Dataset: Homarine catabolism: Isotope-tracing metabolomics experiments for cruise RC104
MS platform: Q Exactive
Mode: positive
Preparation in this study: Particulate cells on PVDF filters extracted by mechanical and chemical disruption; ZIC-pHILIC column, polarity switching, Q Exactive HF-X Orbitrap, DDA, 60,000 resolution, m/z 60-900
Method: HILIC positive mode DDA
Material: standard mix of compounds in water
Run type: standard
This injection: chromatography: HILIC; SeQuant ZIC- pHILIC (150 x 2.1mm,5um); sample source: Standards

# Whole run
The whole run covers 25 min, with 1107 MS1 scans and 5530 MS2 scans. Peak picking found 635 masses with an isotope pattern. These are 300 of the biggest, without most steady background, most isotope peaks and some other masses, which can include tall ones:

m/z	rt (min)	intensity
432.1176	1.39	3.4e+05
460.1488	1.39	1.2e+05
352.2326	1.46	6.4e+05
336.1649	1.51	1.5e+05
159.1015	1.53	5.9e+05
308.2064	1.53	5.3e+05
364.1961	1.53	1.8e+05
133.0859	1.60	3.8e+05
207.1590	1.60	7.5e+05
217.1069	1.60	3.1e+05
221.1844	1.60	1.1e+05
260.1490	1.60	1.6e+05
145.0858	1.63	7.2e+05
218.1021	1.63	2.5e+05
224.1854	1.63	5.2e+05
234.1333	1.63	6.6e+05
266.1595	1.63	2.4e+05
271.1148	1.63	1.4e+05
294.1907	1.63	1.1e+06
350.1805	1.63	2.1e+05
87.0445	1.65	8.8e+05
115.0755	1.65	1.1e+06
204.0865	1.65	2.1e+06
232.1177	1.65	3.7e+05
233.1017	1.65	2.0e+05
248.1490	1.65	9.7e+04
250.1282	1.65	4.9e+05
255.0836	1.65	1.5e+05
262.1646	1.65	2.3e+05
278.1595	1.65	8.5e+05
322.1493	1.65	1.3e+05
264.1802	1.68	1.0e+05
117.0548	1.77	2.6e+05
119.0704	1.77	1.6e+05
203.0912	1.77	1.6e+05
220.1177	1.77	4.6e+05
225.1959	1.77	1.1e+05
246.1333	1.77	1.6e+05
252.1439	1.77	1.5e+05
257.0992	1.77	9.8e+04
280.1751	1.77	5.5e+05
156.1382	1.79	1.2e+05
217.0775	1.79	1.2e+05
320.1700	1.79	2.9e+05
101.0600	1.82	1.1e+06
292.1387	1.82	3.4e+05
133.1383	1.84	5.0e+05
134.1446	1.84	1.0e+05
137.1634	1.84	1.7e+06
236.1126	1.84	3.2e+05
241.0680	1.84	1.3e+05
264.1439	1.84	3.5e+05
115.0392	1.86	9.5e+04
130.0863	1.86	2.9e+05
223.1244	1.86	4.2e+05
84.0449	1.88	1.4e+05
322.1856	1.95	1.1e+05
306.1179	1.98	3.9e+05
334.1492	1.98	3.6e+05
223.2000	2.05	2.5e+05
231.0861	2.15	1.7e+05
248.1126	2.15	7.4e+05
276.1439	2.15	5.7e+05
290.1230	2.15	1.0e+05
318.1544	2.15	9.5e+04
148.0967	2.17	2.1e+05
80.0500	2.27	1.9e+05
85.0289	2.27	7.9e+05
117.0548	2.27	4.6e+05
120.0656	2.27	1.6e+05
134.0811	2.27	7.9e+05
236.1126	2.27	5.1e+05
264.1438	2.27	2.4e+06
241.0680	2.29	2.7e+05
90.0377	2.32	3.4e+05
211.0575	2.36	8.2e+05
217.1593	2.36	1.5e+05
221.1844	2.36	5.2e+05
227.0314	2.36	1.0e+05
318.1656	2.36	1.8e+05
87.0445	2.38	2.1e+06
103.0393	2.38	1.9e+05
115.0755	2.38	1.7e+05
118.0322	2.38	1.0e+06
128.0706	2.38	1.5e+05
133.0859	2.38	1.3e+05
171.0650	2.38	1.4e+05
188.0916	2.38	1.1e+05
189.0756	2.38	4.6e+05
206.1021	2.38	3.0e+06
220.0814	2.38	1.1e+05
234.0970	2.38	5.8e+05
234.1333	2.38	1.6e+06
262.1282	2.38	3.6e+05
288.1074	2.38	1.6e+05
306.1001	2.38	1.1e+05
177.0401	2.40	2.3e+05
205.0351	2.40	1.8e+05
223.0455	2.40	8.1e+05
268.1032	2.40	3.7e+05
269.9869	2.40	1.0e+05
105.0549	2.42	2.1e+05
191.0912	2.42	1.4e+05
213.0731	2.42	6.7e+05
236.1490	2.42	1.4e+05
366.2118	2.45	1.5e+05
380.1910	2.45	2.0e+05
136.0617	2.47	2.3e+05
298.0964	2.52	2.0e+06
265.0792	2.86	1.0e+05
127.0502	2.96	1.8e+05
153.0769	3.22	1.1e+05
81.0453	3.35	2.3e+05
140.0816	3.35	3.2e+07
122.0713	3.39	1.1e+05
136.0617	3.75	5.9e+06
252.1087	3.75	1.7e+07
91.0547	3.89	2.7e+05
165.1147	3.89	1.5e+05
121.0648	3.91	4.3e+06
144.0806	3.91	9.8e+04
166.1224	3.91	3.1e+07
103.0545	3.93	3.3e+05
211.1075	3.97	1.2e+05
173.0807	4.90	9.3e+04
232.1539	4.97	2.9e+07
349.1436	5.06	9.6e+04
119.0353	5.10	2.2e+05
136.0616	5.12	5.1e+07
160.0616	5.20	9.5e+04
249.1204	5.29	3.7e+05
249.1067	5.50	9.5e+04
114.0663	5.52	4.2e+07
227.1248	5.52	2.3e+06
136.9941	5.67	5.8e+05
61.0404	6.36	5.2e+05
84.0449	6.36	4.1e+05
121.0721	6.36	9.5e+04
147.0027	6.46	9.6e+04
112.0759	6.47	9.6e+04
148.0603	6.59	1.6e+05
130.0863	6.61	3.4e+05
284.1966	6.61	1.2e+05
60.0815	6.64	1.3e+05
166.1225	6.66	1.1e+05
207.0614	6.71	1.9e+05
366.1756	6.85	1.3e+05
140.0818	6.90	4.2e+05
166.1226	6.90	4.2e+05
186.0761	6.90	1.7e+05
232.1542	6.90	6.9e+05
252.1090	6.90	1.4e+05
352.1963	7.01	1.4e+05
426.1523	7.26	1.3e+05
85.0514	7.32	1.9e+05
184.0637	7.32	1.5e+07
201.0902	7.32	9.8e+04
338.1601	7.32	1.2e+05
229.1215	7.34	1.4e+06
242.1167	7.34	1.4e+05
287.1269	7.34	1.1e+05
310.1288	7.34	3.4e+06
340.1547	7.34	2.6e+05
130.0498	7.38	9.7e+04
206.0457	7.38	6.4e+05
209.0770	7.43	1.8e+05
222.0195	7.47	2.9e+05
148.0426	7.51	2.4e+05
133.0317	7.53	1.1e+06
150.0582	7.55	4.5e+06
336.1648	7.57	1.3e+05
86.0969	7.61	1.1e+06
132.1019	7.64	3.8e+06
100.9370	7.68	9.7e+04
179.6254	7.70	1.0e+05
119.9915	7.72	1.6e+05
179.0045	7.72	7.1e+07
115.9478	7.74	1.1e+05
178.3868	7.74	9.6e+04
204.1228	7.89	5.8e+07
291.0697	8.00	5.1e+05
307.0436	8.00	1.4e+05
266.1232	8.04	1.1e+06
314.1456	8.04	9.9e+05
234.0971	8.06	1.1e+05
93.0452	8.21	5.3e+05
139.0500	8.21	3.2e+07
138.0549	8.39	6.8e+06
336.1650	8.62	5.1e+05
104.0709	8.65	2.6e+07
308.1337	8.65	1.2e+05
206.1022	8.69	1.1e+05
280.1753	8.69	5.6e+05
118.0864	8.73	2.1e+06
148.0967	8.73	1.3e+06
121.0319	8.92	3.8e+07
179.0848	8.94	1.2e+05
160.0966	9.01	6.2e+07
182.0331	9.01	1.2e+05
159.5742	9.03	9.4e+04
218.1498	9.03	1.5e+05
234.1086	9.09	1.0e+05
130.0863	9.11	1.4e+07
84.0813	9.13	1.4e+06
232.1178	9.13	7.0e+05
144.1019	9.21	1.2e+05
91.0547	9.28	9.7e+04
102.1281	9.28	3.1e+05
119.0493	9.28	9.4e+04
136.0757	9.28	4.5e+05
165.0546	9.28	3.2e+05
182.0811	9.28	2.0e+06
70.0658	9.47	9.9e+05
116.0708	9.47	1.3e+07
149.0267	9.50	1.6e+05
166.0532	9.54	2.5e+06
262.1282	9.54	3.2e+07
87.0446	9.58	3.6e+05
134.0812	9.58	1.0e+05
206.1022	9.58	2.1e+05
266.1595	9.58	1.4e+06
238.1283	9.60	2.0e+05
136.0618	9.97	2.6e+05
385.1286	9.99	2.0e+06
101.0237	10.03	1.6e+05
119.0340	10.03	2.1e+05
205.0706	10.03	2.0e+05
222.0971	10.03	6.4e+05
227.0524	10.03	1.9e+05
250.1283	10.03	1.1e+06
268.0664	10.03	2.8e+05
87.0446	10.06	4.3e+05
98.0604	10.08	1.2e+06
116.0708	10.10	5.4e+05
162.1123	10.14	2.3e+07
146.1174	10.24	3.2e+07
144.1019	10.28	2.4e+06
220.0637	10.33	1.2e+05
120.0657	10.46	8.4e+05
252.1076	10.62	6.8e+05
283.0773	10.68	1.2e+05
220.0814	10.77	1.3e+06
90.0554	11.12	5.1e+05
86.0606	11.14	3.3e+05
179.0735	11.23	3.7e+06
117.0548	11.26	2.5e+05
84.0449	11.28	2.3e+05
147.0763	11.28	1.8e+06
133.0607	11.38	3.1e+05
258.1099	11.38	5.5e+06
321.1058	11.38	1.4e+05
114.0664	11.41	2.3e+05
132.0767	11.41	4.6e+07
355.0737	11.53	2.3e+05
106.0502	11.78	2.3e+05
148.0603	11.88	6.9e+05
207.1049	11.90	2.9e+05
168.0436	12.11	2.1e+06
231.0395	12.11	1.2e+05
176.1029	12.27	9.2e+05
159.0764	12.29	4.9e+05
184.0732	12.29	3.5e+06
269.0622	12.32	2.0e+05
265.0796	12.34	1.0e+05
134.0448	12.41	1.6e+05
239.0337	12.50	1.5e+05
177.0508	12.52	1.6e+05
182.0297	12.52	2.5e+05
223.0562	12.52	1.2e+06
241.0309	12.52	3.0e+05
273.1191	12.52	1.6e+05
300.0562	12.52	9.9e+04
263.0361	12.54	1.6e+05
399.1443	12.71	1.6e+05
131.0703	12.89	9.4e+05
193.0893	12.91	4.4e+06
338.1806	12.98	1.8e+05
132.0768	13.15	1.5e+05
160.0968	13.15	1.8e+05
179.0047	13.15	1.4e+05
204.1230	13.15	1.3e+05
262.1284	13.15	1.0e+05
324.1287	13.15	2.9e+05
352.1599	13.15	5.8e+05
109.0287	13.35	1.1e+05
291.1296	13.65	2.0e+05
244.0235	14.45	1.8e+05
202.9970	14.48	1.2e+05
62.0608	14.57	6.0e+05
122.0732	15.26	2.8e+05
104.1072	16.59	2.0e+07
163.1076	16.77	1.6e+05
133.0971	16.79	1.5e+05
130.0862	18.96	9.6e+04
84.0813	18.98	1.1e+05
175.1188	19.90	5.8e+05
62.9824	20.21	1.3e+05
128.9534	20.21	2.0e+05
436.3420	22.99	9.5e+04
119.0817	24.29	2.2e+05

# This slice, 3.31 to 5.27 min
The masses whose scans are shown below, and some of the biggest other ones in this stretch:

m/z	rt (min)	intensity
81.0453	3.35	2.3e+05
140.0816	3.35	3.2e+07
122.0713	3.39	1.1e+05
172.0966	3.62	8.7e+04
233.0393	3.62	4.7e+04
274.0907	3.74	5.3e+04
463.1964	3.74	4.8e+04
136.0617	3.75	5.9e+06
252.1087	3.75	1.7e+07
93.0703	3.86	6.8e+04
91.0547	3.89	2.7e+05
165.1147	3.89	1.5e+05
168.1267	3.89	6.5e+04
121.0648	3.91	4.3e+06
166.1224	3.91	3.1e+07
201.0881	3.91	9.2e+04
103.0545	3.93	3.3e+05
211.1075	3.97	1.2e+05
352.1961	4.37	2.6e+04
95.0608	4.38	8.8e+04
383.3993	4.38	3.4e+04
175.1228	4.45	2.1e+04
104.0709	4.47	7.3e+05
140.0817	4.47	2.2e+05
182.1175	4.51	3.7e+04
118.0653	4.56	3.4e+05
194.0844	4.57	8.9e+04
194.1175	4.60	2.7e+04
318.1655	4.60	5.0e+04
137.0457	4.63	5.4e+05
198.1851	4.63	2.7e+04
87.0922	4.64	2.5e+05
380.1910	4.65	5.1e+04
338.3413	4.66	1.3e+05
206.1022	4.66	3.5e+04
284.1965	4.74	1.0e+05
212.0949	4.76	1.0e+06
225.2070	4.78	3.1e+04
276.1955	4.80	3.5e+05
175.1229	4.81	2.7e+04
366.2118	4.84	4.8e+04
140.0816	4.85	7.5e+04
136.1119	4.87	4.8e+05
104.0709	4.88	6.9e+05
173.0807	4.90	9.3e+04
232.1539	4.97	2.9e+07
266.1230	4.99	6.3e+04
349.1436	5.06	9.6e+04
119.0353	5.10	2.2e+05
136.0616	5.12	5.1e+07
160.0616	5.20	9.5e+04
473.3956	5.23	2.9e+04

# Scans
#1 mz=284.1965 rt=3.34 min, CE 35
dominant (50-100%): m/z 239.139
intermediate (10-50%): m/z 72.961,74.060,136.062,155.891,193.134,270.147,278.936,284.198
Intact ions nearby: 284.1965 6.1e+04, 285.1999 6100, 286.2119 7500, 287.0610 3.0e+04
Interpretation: Losses from the precursor: C2H7N to 239.139, C3H9NO2 to 193.134. Best ion formula, uncertain: C14H26N3O3+. This scan alone may not settle the call. Estimated probability 0.84.

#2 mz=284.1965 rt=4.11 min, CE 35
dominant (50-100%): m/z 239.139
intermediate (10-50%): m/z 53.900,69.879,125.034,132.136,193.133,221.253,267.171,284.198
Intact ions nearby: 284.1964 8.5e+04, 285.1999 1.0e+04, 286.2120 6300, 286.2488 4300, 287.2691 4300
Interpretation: Losses from the precursor: NH3 to 267.171, C2H7N to 239.139, C3H9NO2 to 193.133. No formula scored well. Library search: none.

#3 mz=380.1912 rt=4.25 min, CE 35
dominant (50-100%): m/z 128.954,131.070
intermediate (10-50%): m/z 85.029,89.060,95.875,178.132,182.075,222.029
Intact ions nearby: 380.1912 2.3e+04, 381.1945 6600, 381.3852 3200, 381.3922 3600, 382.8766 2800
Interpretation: [M+NH4]+ of C16H26O9, probably O=C(O)CCCCC(=O)OCCOCCOC(=O)CCCCC(=O)O. This scan alone may not settle the call. Estimated probability 0.74.
Ranked candidates for C16H26O9 [M+NH4]+: 0.74 O=C(O)CCCCC(=O)OCCOCCOC(=O)CCCCC(=O)O; 0.26 not listed

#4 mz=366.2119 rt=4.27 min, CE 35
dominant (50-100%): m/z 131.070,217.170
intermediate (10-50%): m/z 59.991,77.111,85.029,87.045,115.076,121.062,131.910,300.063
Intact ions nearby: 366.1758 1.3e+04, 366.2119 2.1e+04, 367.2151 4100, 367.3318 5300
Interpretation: By mass alone: 131.070 C6H11O3+, 115.076 C6H11O2+, 87.045 C4H7O2+, 85.029 C4H5O2+. No formula scored well. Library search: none.

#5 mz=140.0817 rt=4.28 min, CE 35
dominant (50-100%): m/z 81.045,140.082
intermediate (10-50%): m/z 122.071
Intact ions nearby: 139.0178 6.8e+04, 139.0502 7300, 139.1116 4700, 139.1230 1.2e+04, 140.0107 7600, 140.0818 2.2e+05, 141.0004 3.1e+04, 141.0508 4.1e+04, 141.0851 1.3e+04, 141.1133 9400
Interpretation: Losses from the precursor: H2O to 122.071. [M+H]+ of C6H9N3O, probably 4-Amino-5-hydroxymethyl-2-methylpyrimidine, Cc1ncc(CO)c(=N)[nH]1. Estimated probability 0.80. Likely class: Diazines.
Ranked candidates for C6H9N3O [M+H]+: 0.80 4-Amino-5-hydroxymethyl-2-methylpyrimidine, Cc1ncc(CO)c(=N)[nH]1; 0.20 not listed

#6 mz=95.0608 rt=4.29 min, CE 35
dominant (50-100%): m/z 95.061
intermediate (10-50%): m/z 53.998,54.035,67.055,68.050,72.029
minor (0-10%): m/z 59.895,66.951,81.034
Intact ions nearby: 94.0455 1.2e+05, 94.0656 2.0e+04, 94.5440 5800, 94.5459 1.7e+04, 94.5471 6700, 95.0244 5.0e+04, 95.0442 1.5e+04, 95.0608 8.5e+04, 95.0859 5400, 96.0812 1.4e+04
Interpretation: Losses from the precursor: HCN to 68.050. By mass alone: 68.050 C4H6N+, 67.055 C5H7+. No formula scored well. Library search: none.

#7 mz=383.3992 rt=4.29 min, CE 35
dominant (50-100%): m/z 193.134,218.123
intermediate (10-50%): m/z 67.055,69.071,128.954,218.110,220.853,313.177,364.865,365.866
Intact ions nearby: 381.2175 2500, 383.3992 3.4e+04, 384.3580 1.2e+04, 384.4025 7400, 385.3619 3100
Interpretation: By mass alone: 69.071 C5H9+. No formula scored well. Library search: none.

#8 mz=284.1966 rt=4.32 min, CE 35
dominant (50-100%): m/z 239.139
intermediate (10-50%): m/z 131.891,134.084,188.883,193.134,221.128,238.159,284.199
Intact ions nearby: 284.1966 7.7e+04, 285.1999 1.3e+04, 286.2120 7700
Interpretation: Losses from the precursor: C2H7N to 239.139, C3H9NO2 to 193.134. Best ion formula, uncertain: C14H26N3O3+. Estimated probability 0.86.

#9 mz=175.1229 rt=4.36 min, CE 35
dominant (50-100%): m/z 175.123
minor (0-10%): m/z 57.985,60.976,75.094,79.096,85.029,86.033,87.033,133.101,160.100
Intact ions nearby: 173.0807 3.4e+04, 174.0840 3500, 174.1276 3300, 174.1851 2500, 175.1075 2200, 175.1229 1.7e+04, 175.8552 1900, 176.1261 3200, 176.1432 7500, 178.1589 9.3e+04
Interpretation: Best ion formula, uncertain: C11H15N2+.

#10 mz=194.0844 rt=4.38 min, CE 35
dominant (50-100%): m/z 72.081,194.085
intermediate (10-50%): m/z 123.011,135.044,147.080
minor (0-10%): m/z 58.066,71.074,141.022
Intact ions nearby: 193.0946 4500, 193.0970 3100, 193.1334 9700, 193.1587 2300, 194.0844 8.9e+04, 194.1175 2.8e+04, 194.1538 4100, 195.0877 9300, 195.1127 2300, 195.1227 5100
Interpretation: Best ion formula, uncertain: C7H16NO3S+. Estimated probability 0.77.

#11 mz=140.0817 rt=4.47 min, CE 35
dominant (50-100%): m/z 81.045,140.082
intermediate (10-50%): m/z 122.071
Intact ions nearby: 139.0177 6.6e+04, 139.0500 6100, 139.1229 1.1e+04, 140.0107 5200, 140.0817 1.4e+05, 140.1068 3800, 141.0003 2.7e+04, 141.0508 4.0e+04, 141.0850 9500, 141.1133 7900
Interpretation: Losses from the precursor: H2O to 122.071. [M+H]+ of C6H9N3O, probably 4-Amino-5-hydroxymethyl-2-methylpyrimidine, Cc1ncc(CO)c(=N)[nH]1. Estimated probability 0.80. Likely class: Diazines.
Ranked candidates for C6H9N3O [M+H]+: 0.80 4-Amino-5-hydroxymethyl-2-methylpyrimidine, Cc1ncc(CO)c(=N)[nH]1; 0.20 not listed

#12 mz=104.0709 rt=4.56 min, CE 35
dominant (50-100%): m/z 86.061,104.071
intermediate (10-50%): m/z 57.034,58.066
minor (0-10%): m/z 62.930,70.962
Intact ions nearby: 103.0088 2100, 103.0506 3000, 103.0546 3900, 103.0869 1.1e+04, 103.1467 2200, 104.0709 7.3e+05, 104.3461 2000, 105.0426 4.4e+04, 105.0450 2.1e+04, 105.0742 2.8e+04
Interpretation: Losses from the precursor: H2O to 86.061, CH2O2 to 58.066. [M+H]+ of C4H9NO2, probably 3-aminoisobutanoic acid, CC(CN)C(=O)O. Estimated probability 0.80.
Ranked candidates for C4H9NO2 [M+H]+: 0.80 3-aminoisobutanoic acid, CC(CN)C(=O)O; 0.20 not listed

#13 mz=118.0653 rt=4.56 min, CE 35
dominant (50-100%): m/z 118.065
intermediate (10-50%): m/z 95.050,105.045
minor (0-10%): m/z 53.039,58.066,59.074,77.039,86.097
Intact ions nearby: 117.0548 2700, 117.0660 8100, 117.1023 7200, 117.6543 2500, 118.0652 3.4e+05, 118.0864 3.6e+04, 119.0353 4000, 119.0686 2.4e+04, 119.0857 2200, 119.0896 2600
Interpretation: Best ion formula, uncertain: C8H8N+.

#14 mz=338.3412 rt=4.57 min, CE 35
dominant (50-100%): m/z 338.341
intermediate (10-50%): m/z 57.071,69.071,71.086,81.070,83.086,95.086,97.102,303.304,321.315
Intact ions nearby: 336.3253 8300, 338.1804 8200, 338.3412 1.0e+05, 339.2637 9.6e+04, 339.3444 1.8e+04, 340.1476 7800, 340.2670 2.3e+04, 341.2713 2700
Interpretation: Losses from the precursor: NH3 to 321.315, H2O + NH3 to 303.304. Likely formula C22H43NO ([M+H]+, ion C22H44NO+). Estimated probability 0.95. Likely class: Fatty Acyls.

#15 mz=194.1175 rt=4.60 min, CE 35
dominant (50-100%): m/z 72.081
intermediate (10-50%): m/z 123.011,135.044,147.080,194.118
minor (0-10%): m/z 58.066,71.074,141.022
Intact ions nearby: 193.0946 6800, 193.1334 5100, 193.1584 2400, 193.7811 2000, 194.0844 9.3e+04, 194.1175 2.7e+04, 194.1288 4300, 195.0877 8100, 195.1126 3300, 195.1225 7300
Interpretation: Composition C11H16NO2+; not identified further. Estimated probability 1.00.

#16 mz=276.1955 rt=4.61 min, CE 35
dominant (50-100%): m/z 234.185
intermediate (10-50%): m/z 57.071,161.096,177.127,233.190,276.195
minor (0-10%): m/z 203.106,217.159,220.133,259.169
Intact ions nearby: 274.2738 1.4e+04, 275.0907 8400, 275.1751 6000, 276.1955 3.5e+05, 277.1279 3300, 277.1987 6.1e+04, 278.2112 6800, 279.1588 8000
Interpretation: Losses from the precursor: C2H2O to 234.185, HNCO to 233.190. Composition C17H26NO2+; not identified further.

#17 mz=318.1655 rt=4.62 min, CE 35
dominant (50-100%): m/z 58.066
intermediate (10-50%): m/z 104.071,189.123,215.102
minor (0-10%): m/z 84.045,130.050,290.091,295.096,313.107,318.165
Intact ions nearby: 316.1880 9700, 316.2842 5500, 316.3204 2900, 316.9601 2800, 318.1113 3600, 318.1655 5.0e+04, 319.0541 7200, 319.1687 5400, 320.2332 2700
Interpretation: Likely formula C13H23N3O6 ([M+H]+, ion C13H24N3O6+). Estimated probability 0.91. Likely class: Carboxylic acids and derivatives.

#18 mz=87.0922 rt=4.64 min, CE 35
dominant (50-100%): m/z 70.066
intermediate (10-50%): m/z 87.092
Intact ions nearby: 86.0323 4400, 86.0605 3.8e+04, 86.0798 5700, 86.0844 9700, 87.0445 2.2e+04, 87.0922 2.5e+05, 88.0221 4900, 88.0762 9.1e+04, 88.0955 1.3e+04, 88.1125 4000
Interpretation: Losses from the precursor: NH3 to 70.066. Likely formula C4H10N2 ([M+H]+, ion C4H11N2+). Estimated probability 0.87.

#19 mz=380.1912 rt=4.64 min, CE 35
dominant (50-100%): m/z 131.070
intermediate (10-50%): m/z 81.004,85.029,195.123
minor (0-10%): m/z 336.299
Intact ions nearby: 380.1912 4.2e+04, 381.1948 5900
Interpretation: Best ion formula, uncertain: C16H30NO9+. Estimated probability 0.88.

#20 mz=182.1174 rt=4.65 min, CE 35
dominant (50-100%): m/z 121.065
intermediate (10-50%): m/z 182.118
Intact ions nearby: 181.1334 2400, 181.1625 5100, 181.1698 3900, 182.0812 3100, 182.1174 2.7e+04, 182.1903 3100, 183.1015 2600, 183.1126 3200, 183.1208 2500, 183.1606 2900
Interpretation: Composition C10H16NO2+; not identified further. Estimated probability 1.00.

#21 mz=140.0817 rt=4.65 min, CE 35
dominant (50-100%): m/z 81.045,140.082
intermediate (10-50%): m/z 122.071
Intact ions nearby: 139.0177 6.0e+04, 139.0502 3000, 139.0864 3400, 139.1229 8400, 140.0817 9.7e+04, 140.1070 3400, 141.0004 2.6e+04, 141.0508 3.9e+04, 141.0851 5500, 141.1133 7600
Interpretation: Losses from the precursor: H2O to 122.071. [M+H]+ of C6H9N3O, probably 4-Amino-5-hydroxymethyl-2-methylpyrimidine, Cc1ncc(CO)c(=N)[nH]1. Estimated probability 0.80. Likely class: Diazines.
Ranked candidates for C6H9N3O [M+H]+: 0.80 4-Amino-5-hydroxymethyl-2-methylpyrimidine, Cc1ncc(CO)c(=N)[nH]1; 0.20 not listed

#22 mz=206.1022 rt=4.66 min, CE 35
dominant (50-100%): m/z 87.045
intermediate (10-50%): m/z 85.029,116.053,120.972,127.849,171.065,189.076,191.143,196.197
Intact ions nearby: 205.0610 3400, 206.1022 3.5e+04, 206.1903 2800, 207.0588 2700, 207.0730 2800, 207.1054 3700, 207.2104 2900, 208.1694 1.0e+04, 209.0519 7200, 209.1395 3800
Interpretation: Losses from the precursor: NH3 to 189.076. Composition C8H16NO5+; not identified further. This scan alone may not settle the call.

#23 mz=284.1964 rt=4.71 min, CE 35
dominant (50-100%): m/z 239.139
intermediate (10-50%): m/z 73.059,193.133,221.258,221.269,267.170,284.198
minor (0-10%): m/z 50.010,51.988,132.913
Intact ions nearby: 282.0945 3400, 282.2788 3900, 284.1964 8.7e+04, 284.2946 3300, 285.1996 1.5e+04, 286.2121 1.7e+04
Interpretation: Losses from the precursor: NH3 to 267.170, C2H7N to 239.139, C3H9NO2 to 193.133. Composition C14H26N3O3+; not identified further. This scan alone may not settle the call. Estimated probability 0.96.

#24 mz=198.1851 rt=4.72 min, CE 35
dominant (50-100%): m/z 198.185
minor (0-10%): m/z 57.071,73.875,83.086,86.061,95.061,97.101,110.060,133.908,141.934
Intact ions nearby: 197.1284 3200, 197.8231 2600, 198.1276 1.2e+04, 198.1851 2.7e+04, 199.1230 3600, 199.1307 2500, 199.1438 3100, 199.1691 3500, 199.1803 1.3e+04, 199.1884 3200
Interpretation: Composition C12H24NO+; not identified further. Estimated probability 0.95.

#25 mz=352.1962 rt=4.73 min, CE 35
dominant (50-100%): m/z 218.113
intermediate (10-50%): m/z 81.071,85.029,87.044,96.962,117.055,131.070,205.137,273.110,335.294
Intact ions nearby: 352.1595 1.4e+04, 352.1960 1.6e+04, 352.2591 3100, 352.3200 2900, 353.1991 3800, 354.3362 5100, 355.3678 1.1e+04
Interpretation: By mass alone: 131.070 C6H11O3+, 117.055 C5H9O3+, 87.044 C4H7O2+, 85.029 C4H5O2+, 81.071 C6H9+. No formula scored well. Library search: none. The spectrum may be mixed.

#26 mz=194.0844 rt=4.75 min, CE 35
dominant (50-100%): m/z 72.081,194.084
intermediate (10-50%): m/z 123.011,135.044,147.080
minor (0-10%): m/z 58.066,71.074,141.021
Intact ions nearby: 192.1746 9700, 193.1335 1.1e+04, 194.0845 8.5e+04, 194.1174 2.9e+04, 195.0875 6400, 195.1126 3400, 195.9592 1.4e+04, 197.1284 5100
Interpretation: Best ion formula, uncertain: C7H16NO3S+. Estimated probability 0.77.

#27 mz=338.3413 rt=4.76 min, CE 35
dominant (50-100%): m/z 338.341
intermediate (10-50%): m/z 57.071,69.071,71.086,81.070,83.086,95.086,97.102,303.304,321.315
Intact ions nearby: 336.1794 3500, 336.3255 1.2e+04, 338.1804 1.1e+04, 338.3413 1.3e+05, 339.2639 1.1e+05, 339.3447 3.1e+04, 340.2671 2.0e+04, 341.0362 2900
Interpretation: Losses from the precursor: NH3 to 321.315. Likely formula C22H43NO ([M+H]+, ion C22H44NO+). Estimated probability 0.94. Likely class: Fatty Acyls.

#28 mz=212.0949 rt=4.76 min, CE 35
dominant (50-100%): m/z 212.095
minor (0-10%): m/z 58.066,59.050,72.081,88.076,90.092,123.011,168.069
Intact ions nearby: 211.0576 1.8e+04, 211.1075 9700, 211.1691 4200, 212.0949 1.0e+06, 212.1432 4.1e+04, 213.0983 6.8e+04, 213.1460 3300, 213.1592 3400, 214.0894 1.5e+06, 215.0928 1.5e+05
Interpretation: Composition C7H18NO4S+; not identified further. Estimated probability 1.00. Likely class: Organic sulfonic acids and derivatives.

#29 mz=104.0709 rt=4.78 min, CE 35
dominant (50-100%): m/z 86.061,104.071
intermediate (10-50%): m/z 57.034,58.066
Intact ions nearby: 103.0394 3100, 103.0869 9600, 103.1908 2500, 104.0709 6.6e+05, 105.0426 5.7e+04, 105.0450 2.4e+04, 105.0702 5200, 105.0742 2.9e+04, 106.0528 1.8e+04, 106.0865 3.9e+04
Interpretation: Losses from the precursor: H2O to 86.061, CH2O2 to 58.066. [M+H]+ of C4H9NO2, probably 3-aminoisobutanoic acid, CC(CN)C(=O)O. Estimated probability 0.80.
Ranked candidates for C4H9NO2 [M+H]+: 0.80 3-aminoisobutanoic acid, CC(CN)C(=O)O; 0.20 not listed

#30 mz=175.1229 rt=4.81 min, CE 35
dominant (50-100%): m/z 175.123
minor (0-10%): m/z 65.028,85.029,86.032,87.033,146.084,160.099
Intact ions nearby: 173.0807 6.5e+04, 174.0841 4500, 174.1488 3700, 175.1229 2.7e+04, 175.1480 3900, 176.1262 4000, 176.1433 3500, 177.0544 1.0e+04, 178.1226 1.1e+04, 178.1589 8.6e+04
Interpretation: Best ion formula, uncertain: C11H15N2+.

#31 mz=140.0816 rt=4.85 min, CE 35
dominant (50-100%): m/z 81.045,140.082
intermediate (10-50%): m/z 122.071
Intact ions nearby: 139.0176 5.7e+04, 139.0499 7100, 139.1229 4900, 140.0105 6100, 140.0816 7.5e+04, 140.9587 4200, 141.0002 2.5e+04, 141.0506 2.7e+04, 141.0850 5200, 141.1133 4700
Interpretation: Losses from the precursor: H2O to 122.071. [M+H]+ of C6H9N3O, probably 4-Amino-5-hydroxymethyl-2-methylpyrimidine, Cc1ncc(CO)c(=N)[nH]1. Estimated probability 0.80. Likely class: Diazines.
Ranked candidates for C6H9N3O [M+H]+: 0.80 4-Amino-5-hydroxymethyl-2-methylpyrimidine, Cc1ncc(CO)c(=N)[nH]1; 0.20 not listed

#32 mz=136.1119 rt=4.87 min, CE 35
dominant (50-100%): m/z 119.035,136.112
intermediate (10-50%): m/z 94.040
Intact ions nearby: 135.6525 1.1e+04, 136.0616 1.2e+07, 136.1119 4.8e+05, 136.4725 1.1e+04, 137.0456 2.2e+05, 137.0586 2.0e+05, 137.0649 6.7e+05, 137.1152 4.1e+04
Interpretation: Best ion formula, uncertain: C9H14N+. The spectrum may be mixed.

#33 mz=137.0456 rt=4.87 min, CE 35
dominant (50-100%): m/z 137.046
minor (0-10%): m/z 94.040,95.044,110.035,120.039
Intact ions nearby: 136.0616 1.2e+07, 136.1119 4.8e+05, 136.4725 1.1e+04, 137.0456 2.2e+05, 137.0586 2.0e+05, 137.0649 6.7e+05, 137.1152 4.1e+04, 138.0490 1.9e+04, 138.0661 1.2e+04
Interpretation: Losses from the precursor: HCN to 110.035, HNCO to 94.040. Likely formula C5H4N4O ([M+H]+, ion C5H5N4O+). Estimated probability 0.77. The spectrum may be mixed.
Ranked candidates for C5H4N4O [M+H]+: 0.41 Hypoxanthine, Oc1ncnc2nc[nH]c12; 0.03 9-hydroxypurine, On1cnc2cncnc21; 0.56 not listed

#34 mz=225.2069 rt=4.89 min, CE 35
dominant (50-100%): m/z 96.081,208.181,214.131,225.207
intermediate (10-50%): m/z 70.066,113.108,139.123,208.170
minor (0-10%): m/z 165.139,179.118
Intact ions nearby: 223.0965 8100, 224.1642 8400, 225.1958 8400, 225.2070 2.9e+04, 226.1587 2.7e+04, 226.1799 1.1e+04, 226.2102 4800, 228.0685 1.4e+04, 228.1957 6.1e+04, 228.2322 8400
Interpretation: Losses from the precursor: NH3 to 208.181. Likely formula C12H24N4 ([M+H]+, ion C12H25N4+). Estimated probability 0.89.
Ranked candidates for C12H24N4 [M+H]+: 0.14 CC1CC2NC(C)NC3NC(C)CC(N1)C23; 0.10 5,12-dimethyl-1,4,8,11-tetrazacyclotetradeca-4,11-diene, CC1=NCCNCCC(C)=NCCNCC1; 0.04 CC1CC2NC(C)CC3NC(C)CC(N1)N32; 0.72 not listed

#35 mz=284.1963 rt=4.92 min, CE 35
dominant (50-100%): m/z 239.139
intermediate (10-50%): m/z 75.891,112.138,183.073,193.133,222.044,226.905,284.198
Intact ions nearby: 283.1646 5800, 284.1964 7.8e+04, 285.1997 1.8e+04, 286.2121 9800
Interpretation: Losses from the precursor: C2H7N to 239.139, C3H9NO2 to 193.133. Best ion formula, uncertain: C14H26N3O3+. This scan alone may not settle the call.

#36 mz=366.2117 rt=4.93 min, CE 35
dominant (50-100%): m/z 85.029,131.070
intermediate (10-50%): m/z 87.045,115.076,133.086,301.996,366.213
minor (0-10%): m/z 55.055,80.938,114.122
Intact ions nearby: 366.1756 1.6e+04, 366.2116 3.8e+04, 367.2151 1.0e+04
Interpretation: Likely formula C16H28O8 ([M+NH4]+, ion C16H32NO8+). Estimated probability 0.82.

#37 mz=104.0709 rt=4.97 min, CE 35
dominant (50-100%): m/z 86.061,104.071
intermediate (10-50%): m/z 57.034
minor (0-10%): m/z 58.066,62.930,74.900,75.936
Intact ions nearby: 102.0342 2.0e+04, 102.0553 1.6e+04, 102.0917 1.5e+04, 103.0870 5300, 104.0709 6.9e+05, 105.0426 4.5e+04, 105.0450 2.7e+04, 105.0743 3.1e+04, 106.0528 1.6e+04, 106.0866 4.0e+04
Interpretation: Losses from the precursor: H2O to 86.061. [M+H]+ of C4H9NO2, probably 3-aminoisobutanoic acid, CC(CN)C(=O)O. Estimated probability 0.80.
Ranked candidates for C4H9NO2 [M+H]+: 0.80 3-aminoisobutanoic acid, CC(CN)C(=O)O; 0.20 not listed

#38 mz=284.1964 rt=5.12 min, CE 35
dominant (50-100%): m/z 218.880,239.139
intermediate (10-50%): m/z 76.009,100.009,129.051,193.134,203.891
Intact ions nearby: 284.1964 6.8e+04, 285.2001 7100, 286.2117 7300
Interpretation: Losses from the precursor: C2H7N to 239.139, C3H9NO2 to 193.134. Best ion formula, uncertain: C14H26N3O3+. This scan alone may not settle the call.

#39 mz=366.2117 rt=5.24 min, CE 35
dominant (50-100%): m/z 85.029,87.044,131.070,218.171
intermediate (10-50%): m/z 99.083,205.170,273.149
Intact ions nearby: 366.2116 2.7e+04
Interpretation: Likely formula C16H28O8 ([M+NH4]+, ion C16H32NO8+). This scan alone may not settle the call. Estimated probability 0.77.

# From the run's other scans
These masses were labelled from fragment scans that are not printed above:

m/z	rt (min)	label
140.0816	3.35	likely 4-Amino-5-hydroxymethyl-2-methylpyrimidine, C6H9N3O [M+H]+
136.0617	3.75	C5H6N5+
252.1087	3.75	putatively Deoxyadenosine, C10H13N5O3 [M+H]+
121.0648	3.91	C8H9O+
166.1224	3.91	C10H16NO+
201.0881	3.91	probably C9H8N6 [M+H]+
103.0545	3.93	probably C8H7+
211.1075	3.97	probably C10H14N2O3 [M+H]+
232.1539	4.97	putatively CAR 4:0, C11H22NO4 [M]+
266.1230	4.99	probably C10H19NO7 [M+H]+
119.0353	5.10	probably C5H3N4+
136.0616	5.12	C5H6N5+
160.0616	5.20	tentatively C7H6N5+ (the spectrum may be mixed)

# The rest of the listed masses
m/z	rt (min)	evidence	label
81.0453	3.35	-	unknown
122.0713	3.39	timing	probably [M+H-H2O]+ of the molecule that gives 140.0816 (likely 4-Amino-5-hydroxymethyl-2-methylpyrimidine)
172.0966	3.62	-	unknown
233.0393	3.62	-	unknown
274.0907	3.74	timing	probably [M+Na]+ of the molecule that gives 252.1087 (putatively Deoxyadenosine)
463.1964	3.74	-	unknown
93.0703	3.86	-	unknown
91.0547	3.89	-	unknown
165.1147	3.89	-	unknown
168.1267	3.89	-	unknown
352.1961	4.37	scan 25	unknown
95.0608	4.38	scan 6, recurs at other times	unknown (perhaps background, or a peak's tail)
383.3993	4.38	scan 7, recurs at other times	unknown (perhaps background, or a peak's tail)
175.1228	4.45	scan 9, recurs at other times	tentatively C11H15N2+ (perhaps background, or a peak's tail)
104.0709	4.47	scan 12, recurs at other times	likely 3-aminoisobutanoic acid, C4H9NO2 [M+H]+ (perhaps background, or a peak's tail)
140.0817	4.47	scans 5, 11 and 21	likely 4-Amino-5-hydroxymethyl-2-methylpyrimidine, C6H9N3O [M+H]+
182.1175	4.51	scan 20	C10H16NO2+
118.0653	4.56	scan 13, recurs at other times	tentatively C8H8N+ (perhaps background, or a peak's tail)
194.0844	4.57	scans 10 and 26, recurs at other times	tentatively C7H16NO3S+ (perhaps background, or a peak's tail)
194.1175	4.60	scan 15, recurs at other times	C11H16NO2+ (perhaps background, or a peak's tail)
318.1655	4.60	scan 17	probably C13H23N3O6 [M+H]+
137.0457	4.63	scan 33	probably C5H4N4O [M+H]+ (the spectrum may be mixed)
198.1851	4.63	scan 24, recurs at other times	C12H24NO+ (perhaps background, or a peak's tail)
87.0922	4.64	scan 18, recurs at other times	probably C4H10N2 [M+H]+ (perhaps background, or a peak's tail)
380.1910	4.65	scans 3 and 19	likely O=C(O)CCCCC(=O)OCCOCCOC(=O)CCCCC(=O)O, C16H26O9 [M+NH4]+, usually a lab contaminant
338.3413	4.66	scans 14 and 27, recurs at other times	probably C22H43NO [M+H]+ (perhaps background, or a peak's tail)
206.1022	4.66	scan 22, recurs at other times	probably C8H16NO5+ (perhaps background, or a peak's tail)
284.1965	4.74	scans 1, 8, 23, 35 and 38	tentatively C14H26N3O3+
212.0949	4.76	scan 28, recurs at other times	C7H18NO4S+ (perhaps background, or a peak's tail)
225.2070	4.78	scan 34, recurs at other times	probably C12H24N4 [M+H]+ (perhaps background, or a peak's tail)
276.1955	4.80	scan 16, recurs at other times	probably C17H26NO2+ (perhaps background, or a peak's tail)
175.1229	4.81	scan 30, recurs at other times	tentatively C11H15N2+ (perhaps background, or a peak's tail)
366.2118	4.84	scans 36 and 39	probably C16H28O8 [M+NH4]+
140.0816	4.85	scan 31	likely 4-Amino-5-hydroxymethyl-2-methylpyrimidine, C6H9N3O [M+H]+
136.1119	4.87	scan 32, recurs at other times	tentatively C9H14N+ (the spectrum may be mixed) (perhaps background, or a peak's tail)
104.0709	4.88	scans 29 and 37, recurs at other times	likely 3-aminoisobutanoic acid, C4H9NO2 [M+H]+ (perhaps background, or a peak's tail)
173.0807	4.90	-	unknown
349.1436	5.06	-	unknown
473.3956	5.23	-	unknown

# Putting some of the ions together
- At 3.35 min, 2 masses probably come from one molecule, likely 4-Amino-5-hydroxymethyl-2-methylpyrimidine (C6H9N3O): 140.0816 [M+H]+ and 122.0713 [M+H-H2O]+.
- At 3.75 min, 2 masses probably come from one molecule, putatively Deoxyadenosine (C10H13N5O3): 252.1087 [M+H]+ and 274.0907 [M+Na]+.